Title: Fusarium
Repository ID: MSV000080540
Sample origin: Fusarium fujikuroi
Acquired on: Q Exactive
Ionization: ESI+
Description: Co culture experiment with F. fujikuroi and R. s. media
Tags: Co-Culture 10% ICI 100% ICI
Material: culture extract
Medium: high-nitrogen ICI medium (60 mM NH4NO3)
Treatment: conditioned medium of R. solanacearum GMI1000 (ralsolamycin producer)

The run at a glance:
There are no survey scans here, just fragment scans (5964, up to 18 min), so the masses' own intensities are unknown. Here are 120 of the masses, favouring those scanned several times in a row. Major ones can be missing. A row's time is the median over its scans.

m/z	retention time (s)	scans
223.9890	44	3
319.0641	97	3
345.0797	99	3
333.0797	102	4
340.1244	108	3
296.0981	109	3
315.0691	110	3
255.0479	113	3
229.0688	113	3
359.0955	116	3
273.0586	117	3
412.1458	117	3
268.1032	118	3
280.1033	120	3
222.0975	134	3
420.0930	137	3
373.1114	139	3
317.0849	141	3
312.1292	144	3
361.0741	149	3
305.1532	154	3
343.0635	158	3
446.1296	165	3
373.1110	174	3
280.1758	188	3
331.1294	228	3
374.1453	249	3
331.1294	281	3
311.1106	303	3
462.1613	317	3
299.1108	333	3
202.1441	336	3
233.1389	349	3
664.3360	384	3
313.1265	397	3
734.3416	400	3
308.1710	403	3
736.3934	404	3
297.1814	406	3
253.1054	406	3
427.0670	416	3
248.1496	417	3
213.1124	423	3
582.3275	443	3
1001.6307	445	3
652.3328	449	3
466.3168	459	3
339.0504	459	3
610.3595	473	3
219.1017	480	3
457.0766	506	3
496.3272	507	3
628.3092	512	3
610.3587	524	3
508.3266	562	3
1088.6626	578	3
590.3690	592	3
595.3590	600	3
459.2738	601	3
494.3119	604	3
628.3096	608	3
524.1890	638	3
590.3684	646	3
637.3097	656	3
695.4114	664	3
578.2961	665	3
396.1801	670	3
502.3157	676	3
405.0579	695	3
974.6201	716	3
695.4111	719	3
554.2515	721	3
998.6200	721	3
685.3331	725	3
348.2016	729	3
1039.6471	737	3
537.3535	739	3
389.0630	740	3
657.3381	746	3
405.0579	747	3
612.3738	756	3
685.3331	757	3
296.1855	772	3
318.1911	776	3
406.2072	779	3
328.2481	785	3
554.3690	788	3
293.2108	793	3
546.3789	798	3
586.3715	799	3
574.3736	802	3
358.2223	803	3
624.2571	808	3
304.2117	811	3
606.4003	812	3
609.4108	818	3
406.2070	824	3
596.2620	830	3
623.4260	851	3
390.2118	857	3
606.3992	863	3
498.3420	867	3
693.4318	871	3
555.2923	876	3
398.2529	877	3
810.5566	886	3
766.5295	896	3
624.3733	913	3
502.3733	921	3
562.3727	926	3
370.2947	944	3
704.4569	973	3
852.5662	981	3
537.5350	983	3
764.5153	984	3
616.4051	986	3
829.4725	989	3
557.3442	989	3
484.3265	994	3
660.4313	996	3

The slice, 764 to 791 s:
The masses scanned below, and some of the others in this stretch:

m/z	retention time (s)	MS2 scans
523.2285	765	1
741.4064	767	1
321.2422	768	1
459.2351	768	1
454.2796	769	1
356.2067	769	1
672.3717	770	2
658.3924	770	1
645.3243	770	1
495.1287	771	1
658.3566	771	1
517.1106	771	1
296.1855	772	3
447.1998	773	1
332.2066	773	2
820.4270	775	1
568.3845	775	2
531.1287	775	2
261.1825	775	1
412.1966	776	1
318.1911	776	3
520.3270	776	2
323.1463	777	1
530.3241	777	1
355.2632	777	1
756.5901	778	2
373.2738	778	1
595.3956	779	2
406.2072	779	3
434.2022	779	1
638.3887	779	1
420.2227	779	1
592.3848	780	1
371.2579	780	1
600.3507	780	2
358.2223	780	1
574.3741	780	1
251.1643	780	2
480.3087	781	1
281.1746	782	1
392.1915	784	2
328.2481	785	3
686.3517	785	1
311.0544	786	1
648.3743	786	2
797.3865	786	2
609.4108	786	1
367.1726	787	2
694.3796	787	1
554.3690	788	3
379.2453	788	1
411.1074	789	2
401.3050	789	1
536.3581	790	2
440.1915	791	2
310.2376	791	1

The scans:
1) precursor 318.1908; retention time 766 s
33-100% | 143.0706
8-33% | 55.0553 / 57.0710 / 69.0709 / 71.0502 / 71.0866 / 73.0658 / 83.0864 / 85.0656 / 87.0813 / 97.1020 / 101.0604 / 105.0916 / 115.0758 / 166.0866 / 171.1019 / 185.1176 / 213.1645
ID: C15H28NO6+; most likely C15H24O6 as [M+NH4]+. No structure assigned. Estimated probability 0.74.
Annotated peaks:
- m/z 55.0553 C4H7+
- m/z 57.0710 C4H9+
- m/z 69.0709 C5H9+
- m/z 71.0502 C4H7O+
- m/z 71.0866 C5H11+
- m/z 73.0658 C4H9O+
- m/z 83.0864 C6H11+
- m/z 85.0656 C5H9O+
- m/z 87.0813 C5H11O+
- m/z 97.1020 C7H13+
- m/z 101.0604 C5H9O2+
- m/z 105.0916 C5H13O2+
- m/z 115.0758 C6H11O2+
- m/z 166.0866 C9H12NO2+
- m/z 171.1019 C9H15O3+
- m/z 185.1176 C10H17O3+

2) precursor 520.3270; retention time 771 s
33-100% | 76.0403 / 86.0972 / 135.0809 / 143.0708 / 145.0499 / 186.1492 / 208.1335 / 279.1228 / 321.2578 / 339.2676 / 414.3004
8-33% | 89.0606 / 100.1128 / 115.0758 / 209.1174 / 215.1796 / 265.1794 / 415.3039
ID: C29H46NO7+; most likely C29H45NO7 as [M+H]+. No structure assigned. A better scan would help confirm this. Estimated probability 0.82.
Annotated peaks:
- m/z 76.0403 C2H6NO2+
- m/z 86.0972 C5H12N+
- m/z 100.1128 C6H14N+
- m/z 115.0758 C6H11O2+
- m/z 135.0809 C9H11O+
- m/z 145.0499 C6H9O4+
- m/z 186.1492 C10H20NO2+
- m/z 208.1335 C12H18NO2+
- m/z 209.1174 C12H17O3+
- m/z 215.1796 C16H23+
- m/z 279.1228 C15H19O5+
- m/z 321.2578 C24H33+
- m/z 414.3004 C26H40NO3+

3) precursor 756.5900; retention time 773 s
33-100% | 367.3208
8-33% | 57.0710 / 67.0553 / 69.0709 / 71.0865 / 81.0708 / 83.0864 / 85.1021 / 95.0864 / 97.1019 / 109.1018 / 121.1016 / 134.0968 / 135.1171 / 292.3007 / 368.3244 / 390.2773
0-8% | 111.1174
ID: C43H83NO7P+; most likely C43H82NO7P as [M+H]+. No structure assigned. Estimated probability 0.98. Class: Glycerophospholipids.
Annotated peaks:
- m/z 57.0710 C4H9+
- m/z 67.0553 C5H7+
- m/z 69.0709 C5H9+
- m/z 71.0865 C5H11+
- m/z 81.0708 C6H9+
- m/z 83.0864 C6H11+
- m/z 85.1021 C6H13+
- m/z 95.0864 C7H11+
- m/z 97.1019 C7H13+
- m/z 109.1018 C8H13+
- m/z 111.1174 C8H15+
- m/z 121.1016 C9H13+
- m/z 134.0968 C9H12N+
- m/z 135.1171 C10H15+
- m/z 292.3007 C20H38N+
- m/z 367.3208 C23H43O3+
- m/z 390.2773 C20H41NO4P+

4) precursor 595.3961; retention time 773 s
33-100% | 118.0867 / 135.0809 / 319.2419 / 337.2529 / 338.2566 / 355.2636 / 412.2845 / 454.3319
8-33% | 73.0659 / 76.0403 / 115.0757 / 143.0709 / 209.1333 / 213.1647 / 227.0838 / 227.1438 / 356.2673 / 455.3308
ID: C32H55N2O8+; most likely C32H51NO8 as [M+NH4]+. No structure assigned. Estimated probability 0.76. Class: Steroids and steroid derivatives.
Annotated peaks:
- m/z 73.0659 C4H9O+
- m/z 76.0403 C2H6NO2+
- m/z 115.0757 C6H11O2+
- m/z 118.0867 C5H12NO2+
- m/z 135.0809 C9H11O+
- m/z 209.1333 C16H17+
- m/z 213.1647 C16H21+
- m/z 227.1438 C16H19O+
- m/z 319.2419 C24H31+
- m/z 355.2636 C24H35O2+
- m/z 412.2845 C23H40O6+•
- m/z 454.3319 C29H44NO3+

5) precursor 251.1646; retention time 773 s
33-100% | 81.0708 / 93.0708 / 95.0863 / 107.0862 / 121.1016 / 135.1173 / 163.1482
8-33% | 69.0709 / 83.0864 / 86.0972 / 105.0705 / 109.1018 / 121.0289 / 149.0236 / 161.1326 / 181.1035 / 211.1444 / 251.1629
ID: Low-mass fragments fit 163.1482 C12H19+, 161.1326 C12H17+, 135.1173 C10H15+, 121.1016 C9H13+, 109.1018 C8H13+, 107.0862 C8H11+, 105.0705 C8H9+, 95.0863 C7H11+, 93.0708 C7H9+, 86.0972 C5H12N+, 83.0864 C6H11+, 81.0708 C6H9+.

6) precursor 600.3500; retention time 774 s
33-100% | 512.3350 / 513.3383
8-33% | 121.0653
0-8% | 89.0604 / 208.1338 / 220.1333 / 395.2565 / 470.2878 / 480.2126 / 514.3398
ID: Comes out with scan 4, and together they fit one molecule, C32H51NO8, as [M+NH4]+ there and [M+Na]+ here. So this ion is probably C32H51NNaO8+.
Annotated peaks:
- m/z 121.0653 C8H9O+
- m/z 512.3350 C29H47NNaO5+

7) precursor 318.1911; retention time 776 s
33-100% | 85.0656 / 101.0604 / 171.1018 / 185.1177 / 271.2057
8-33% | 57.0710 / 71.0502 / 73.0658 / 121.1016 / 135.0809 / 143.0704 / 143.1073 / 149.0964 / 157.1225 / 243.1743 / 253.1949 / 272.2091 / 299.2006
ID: C15H28NO6+; most likely C15H24O6 as [M+NH4]+. No structure assigned. Estimated probability 0.91.
Annotated peaks:
- m/z 57.0710 C4H9+
- m/z 71.0502 C4H7O+
- m/z 73.0658 C4H9O+
- m/z 85.0656 C5H9O+
- m/z 101.0604 C5H9O2+
- m/z 121.1016 C9H13+
- m/z 135.0809 C9H11O+
- m/z 143.1073 C8H15O2+
- m/z 149.0964 C10H13O+
- m/z 157.1225 C9H17O2+
- m/z 171.1018 C9H15O3+
- m/z 185.1177 C10H17O3+

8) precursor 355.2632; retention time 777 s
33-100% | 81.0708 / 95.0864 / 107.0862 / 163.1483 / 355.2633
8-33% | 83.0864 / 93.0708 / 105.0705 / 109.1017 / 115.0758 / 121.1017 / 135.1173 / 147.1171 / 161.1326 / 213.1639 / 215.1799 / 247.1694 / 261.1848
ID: Ion formula C24H35O2+; adduct and structure open. Estimated probability 0.99. Class: Steroids and steroid derivatives.
Annotated peaks:
- m/z 81.0708 C6H9+
- m/z 83.0864 C6H11+
- m/z 93.0708 C7H9+
- m/z 95.0864 C7H11+
- m/z 105.0705 C8H9+
- m/z 107.0862 C8H11+
- m/z 109.1017 C8H13+
- m/z 115.0758 C6H11O2+
- m/z 121.1017 C9H13+
- m/z 135.1173 C10H15+
- m/z 147.1171 C11H15+
- m/z 161.1326 C12H17+
- m/z 163.1483 C12H19+
- m/z 213.1639 C16H21+
- m/z 215.1799 C16H23+
- m/z 247.1694 C16H23O2+
- m/z 261.1848 C17H25O2+
- m/z 355.2633 precursor

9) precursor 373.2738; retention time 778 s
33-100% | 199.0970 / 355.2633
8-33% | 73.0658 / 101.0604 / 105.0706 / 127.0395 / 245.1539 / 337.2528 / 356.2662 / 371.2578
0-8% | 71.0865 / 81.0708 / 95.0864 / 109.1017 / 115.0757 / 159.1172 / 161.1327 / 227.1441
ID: cholic acid, CC(CCC(=O)O)C1CCC2C3C(O)CC4CC(O)CCC4(C)C3CC(O)C12C or a close isomer (C24H40O5, [M+H-2H2O]+). Estimated probability 0.93. Class: Steroids and steroid derivatives.
Annotated peaks:
- m/z 71.0865 C5H11+
- m/z 73.0658 C4H9O+
- m/z 81.0708 C6H9+
- m/z 95.0864 C7H11+
- m/z 101.0604 C5H9O2+
- m/z 105.0706 C8H9+
- m/z 109.1017 C8H13+
- m/z 115.0757 C6H11O2+
- m/z 127.0395 C6H7O3+
- m/z 159.1172 C12H15+
- m/z 161.1327 C12H17+
- m/z 227.1441 C16H19O+
- m/z 245.1539 C16H21O2+
- m/z 337.2528 C24H33O+
- m/z 355.2633 C24H35O2+
Structure candidates for C24H40O5 [M+H-2H2O]+, most likely first:
- cholic acid, CC(CCC(=O)O)C1CCC2C3C(O)CC4CC(O)CCC4(C)C3CC(O)C12C (0.44)
- 3alpha,11beta,12beta-Trihydroxy-5beta-cholan-24-oic Acid, CC(CCC(=O)O)C1CCC2C3CCC4CC(O)CCC4(C)C3C(O)C(O)C12C (0.08)
- 3alpha,12alpha,15alpha-Trihydroxy-5beta-cholan-24-oic Acid, CC(CCC(=O)O)C1CC(O)C2C3CCC4CC(O)CCC4(C)C3CC(O)C12C (0.07)
- CC(CCC(=O)O)C1CC2C3C(O)CC4CC(O)CCC4(C)C3CC(O)C2(C)C1 (0.04)
- Cygnocholic acid, CC(CCC(=O)O)C1CC(O)C2C3C(O)CC4CC(O)CCC4(C)C3CCC12C (0.04)
- other (0.33)

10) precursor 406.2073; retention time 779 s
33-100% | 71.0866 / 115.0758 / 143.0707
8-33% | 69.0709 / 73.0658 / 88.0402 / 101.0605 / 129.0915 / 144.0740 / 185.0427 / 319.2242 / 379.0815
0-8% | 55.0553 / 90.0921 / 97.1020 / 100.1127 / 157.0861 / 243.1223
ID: Low-mass fragments fit 129.0915 C7H13O2+, 115.0758 C6H11O2+, 101.0605 C5H9O2+, 100.1127 C6H14N+, 97.1020 C7H13+, 90.0921 C4H12NO+, 88.0402 C3H6NO2+.

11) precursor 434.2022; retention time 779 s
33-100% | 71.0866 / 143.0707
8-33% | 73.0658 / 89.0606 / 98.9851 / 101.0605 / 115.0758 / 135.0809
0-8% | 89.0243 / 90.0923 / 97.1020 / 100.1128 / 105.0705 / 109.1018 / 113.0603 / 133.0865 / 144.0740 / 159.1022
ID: Best ion formula, uncertain: C19H32NO10+. Estimated probability 0.72.
Annotated peaks:
- m/z 71.0866 C5H11+
- m/z 73.0658 C4H9O+
- m/z 89.0243 C3H5O3+
- m/z 89.0606 C4H9O2+
- m/z 97.1020 C7H13+
- m/z 101.0605 C5H9O2+
- m/z 105.0705 C8H9+
- m/z 109.1018 C8H13+
- m/z 113.0603 C6H9O2+
- m/z 115.0758 C6H11O2+
- m/z 133.0865 C6H13O3+
- m/z 135.0809 C9H11O+
- m/z 159.1022 C8H15O3+

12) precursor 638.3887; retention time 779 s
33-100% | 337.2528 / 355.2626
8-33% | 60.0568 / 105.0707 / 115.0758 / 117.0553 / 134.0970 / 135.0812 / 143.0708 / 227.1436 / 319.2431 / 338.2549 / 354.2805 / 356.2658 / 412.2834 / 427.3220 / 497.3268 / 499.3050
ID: Low-mass fragments fit 135.0812 C9H11O+, 134.0970 C9H12N+, 117.0553 C5H9O3+, 115.0758 C6H11O2+, 105.0707 C8H9+.

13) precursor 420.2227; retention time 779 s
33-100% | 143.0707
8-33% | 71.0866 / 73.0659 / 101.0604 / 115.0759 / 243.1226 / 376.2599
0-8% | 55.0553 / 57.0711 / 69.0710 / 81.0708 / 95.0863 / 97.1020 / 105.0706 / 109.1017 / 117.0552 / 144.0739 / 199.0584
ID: C19H34NO9+; most likely C19H30O9 as [M+NH4]+. No structure assigned. Estimated probability 0.82.
Annotated peaks:
- m/z 55.0553 C4H7+
- m/z 71.0866 C5H11+
- m/z 73.0659 C4H9O+
- m/z 81.0708 C6H9+
- m/z 95.0863 C7H11+
- m/z 97.1020 C7H13+
- m/z 101.0604 C5H9O2+
- m/z 105.0706 C8H9+
- m/z 115.0759 C6H11O2+
- m/z 243.1226 C12H19O5+

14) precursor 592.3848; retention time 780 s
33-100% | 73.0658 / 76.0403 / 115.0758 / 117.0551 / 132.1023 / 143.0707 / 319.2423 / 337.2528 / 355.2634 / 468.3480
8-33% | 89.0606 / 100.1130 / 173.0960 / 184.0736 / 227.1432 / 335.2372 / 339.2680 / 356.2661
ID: C33H54NO8+; most likely C33H53NO8 as [M+H]+. No structure assigned. Estimated probability 0.90. Class: Steroids and steroid derivatives.
Annotated peaks:
- m/z 73.0658 C4H9O+
- m/z 76.0403 C2H6NO2+
- m/z 100.1130 C6H14N+
- m/z 115.0758 C6H11O2+
- m/z 117.0551 C5H9O3+
- m/z 132.1023 C6H14NO2+
- m/z 173.0960 C12H13O+
- m/z 227.1432 C16H19O+
- m/z 319.2423 C24H31+
- m/z 337.2528 C24H33O+
- m/z 339.2680 C24H35O+
- m/z 355.2634 C24H35O2+
- m/z 468.3480 C30H46NO3+
Structure candidates for C33H53NO8 [M+H]+, most likely first:
- CC(CCC(=O)NCC(=O)O)C1CCC2C3C(O)CC4CC(OC(=O)CCCCCC(=O)O)CCC4(C)C3CCC12C (in silico) (0.07)
- CC(CCC(=O)NCC(=O)O)C1CCC2C3CCC4CC(OC(=O)CCCCCC(=O)O)CCC4(C)C3CC(O)C12C (in silico) (0.05)
- other (0.88)

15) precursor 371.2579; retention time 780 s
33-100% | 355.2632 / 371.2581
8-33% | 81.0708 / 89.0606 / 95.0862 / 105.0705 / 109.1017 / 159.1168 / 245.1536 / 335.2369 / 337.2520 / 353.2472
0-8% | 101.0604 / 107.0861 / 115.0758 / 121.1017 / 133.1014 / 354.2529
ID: Ion formula C24H35O3+; adduct and structure open.

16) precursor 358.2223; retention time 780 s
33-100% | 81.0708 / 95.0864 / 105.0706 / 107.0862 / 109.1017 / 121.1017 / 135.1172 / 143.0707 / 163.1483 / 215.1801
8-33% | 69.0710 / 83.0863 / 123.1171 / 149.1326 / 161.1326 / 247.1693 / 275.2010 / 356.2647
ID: C18H32NO6+; most likely C18H28O6 as [M+NH4]+. No structure assigned. Estimated probability 0.75.
Annotated peaks:
- m/z 69.0710 C5H9+
- m/z 81.0708 C6H9+
- m/z 83.0863 C6H11+
- m/z 95.0864 C7H11+
- m/z 105.0706 C8H9+
- m/z 107.0862 C8H11+
- m/z 109.1017 C8H13+
- m/z 121.1017 C9H13+
- m/z 123.1171 C9H15+
- m/z 135.1172 C10H15+
- m/z 149.1326 C11H17+
- m/z 161.1326 C12H17+
- m/z 163.1483 C12H19+
- m/z 215.1801 C16H23+
- m/z 247.1693 C16H23O2+

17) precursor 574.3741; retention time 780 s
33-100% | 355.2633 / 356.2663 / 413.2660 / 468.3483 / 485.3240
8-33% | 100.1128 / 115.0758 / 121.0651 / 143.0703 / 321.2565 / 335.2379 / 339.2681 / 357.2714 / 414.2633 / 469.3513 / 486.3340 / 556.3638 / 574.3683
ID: Best ion formula, uncertain: C33H52NO7+. Another ion of the same compound would help confirm this.

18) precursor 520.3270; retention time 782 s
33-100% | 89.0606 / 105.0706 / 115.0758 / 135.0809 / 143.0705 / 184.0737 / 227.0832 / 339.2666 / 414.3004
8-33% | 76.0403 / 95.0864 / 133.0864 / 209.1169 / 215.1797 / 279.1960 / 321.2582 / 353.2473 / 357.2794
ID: Low-mass fragments fit 135.0809 C9H11O+, 133.0864 C6H13O3+, 115.0758 C6H11O2+, 105.0706 C8H9+, 95.0864 C7H11+, 89.0606 C4H9O2+.

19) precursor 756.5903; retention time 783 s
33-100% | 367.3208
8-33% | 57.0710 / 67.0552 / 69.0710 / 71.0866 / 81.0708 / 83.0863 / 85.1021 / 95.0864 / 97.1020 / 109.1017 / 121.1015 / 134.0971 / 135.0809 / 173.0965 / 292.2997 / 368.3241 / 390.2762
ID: C43H83NO7P+; most likely C43H82NO7P as [M+H]+. No structure assigned. Estimated probability 0.97. Class: Glycerophospholipids.
Annotated peaks:
- m/z 57.0710 C4H9+
- m/z 67.0552 C5H7+
- m/z 69.0710 C5H9+
- m/z 71.0866 C5H11+
- m/z 81.0708 C6H9+
- m/z 83.0863 C6H11+
- m/z 85.1021 C6H13+
- m/z 95.0864 C7H11+
- m/z 97.1020 C7H13+
- m/z 109.1017 C8H13+
- m/z 121.1015 C9H13+
- m/z 134.0971 C9H12N+
- m/z 135.0809 C9H11O+
- m/z 173.0965 C12H13O+
- m/z 292.2997 C20H38N+
- m/z 367.3208 C23H43O3+
- m/z 390.2762 C24H38O4+•

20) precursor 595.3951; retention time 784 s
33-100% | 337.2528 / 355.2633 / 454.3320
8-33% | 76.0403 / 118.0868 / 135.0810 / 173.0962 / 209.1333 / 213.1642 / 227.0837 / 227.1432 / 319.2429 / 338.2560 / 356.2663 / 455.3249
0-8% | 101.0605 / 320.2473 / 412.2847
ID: C32H55N2O8+; most likely C32H51NO8 as [M+NH4]+. No structure assigned. Estimated probability 0.76. Class: Steroids and steroid derivatives.
Annotated peaks:
- m/z 76.0403 C2H6NO2+
- m/z 101.0605 C5H9O2+
- m/z 118.0868 C5H12NO2+
- m/z 135.0810 C9H11O+
- m/z 173.0962 C12H13O+
- m/z 209.1333 C16H17+
- m/z 213.1642 C16H21+
- m/z 227.1432 C16H19O+
- m/z 319.2429 C24H31+
- m/z 355.2633 C24H35O2+
- m/z 454.3320 C29H44NO3+
- m/z 455.3249 C25H45NO6+•

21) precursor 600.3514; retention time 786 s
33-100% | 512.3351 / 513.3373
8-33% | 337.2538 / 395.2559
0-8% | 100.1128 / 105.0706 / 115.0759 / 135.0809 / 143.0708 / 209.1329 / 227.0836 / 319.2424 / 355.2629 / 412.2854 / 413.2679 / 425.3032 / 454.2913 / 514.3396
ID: This mass peaks at the same time as that of scan 4, and the two masses fit one molecule, C32H51NO8, as [M+NH4]+ there and [M+Na]+ here. So this ion is probably C32H51NNaO8+.
Annotated peaks:
- m/z 100.1128 C6H14N+
- m/z 105.0706 C8H9+
- m/z 115.0759 C6H11O2+
- m/z 135.0809 C9H11O+
- m/z 209.1329 C16H17+
- m/z 319.2424 C24H31+
- m/z 337.2538 C24H33O+
- m/z 395.2559 C24H36NaO3+
- m/z 413.2679 C24H38NaO4+
- m/z 425.3032 C26H42NaO3+
- m/z 512.3351 C29H47NNaO5+

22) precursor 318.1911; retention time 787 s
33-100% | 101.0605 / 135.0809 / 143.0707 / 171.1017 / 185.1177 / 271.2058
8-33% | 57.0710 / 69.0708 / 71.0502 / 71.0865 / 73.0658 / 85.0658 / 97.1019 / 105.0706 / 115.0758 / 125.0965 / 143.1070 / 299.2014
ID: C15H28NO6+; most likely C15H24O6 as [M+NH4]+. No structure assigned. Estimated probability 0.91.
Annotated peaks:
- m/z 57.0710 C4H9+
- m/z 69.0708 C5H9+
- m/z 71.0502 C4H7O+
- m/z 71.0865 C5H11+
- m/z 73.0658 C4H9O+
- m/z 85.0658 C5H9O+
- m/z 97.1019 C7H13+
- m/z 101.0605 C5H9O2+
- m/z 105.0706 C8H9+
- m/z 115.0758 C6H11O2+
- m/z 125.0965 C8H13O+
- m/z 135.0809 C9H11O+
- m/z 143.1070 C8H15O2+
- m/z 171.1017 C9H15O3+
- m/z 185.1177 C10H17O3+

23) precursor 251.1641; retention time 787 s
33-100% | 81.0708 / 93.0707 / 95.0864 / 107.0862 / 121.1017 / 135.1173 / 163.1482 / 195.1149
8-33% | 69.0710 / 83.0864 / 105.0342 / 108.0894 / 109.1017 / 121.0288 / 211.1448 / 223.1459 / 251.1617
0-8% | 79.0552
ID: C15H23O3+; most likely C15H22O3 as [M+H]+. No structure assigned. Estimated probability 0.96.
Annotated peaks:
- m/z 69.0710 C5H9+
- m/z 79.0552 C6H7+
- m/z 81.0708 C6H9+
- m/z 83.0864 C6H11+
- m/z 93.0707 C7H9+
- m/z 95.0864 C7H11+
- m/z 105.0342 C7H5O+
- m/z 107.0862 C8H11+
- m/z 109.1017 C8H13+
- m/z 121.0288 C7H5O2+
- m/z 121.1017 C9H13+
- m/z 135.1173 C10H15+
- m/z 163.1482 C12H19+

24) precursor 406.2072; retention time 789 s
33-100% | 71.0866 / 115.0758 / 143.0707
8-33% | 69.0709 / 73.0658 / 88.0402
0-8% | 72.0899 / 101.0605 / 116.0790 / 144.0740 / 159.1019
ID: Low-mass fragments fit 115.0758 C6H11O2+, 101.0605 C5H9O2+, 88.0402 C3H6NO2+.

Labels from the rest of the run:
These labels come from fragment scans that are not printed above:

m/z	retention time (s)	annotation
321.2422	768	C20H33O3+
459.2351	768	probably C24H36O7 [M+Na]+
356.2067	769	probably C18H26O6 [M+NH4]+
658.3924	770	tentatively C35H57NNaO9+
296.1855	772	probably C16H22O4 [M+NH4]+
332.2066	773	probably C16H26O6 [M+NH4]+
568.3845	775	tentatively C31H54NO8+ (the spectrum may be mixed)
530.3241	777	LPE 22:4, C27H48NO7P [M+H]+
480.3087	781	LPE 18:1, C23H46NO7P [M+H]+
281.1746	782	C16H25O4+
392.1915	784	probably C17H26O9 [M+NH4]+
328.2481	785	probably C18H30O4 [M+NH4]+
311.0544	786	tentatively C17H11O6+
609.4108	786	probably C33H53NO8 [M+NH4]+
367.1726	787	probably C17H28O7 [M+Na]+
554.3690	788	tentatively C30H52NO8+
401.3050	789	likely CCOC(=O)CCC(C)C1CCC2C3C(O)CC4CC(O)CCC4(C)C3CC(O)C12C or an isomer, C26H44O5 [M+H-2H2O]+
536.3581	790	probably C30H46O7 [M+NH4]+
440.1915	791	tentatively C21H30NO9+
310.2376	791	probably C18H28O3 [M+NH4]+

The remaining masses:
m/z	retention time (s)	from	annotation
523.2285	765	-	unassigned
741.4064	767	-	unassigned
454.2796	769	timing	probably [M+NH4]+ of the molecule that gives 459.2351 (C24H36O7)
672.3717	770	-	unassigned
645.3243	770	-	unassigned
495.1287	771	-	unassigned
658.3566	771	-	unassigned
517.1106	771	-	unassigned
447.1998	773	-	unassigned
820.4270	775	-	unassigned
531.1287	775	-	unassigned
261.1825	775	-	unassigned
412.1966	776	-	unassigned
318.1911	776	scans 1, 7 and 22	probably C15H24O6 [M+NH4]+
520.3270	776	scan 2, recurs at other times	probably C29H45NO7 [M+H]+ (perhaps background, or a peak's tail)
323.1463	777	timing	probably [M+Na]+ of the molecule that gives 318.1911 (C15H24O6)
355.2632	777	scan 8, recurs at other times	C24H35O2+ (perhaps background, or a peak's tail)
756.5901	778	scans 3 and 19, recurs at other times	probably C43H82NO7P [M+H]+ (perhaps background, or a peak's tail)
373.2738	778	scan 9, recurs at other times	cholic acid or an isomer, C24H40O5 [M+H-2H2O]+ (perhaps background, or a peak's tail)
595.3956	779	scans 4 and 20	probably C32H51NO8 [M+NH4]+
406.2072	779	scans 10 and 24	unassigned
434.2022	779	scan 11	tentatively C19H32NO10+
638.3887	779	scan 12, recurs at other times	unassigned (perhaps background, or a peak's tail)
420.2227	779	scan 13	probably C19H30O9 [M+NH4]+
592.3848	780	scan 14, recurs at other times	probably C33H53NO8 [M+H]+ (perhaps background, or a peak's tail)
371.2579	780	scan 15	probably C24H35O3+
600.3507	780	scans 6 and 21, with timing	probably [M+Na]+ of the molecule that gives 595.3956 (C32H51NO8)
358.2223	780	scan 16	probably C18H28O6 [M+NH4]+
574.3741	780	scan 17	tentatively C33H52NO7+
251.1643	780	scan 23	probably C15H22O3 [M+H]+
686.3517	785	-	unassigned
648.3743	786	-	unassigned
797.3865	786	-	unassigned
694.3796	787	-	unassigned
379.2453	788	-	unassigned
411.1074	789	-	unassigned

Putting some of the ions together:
- At 768 s, 2 masses probably come from one molecule, C24H36O7: 459.2351 [M+Na]+ and 454.2796 [M+NH4]+.
- At 776 s, 2 masses probably come from one molecule, C15H24O6: 318.1911 [M+NH4]+ and 323.1463 [M+Na]+.
- At 779 s, 2 masses probably come from one molecule, C32H51NO8: 595.3956 [M+NH4]+ and 600.3507 [M+Na]+.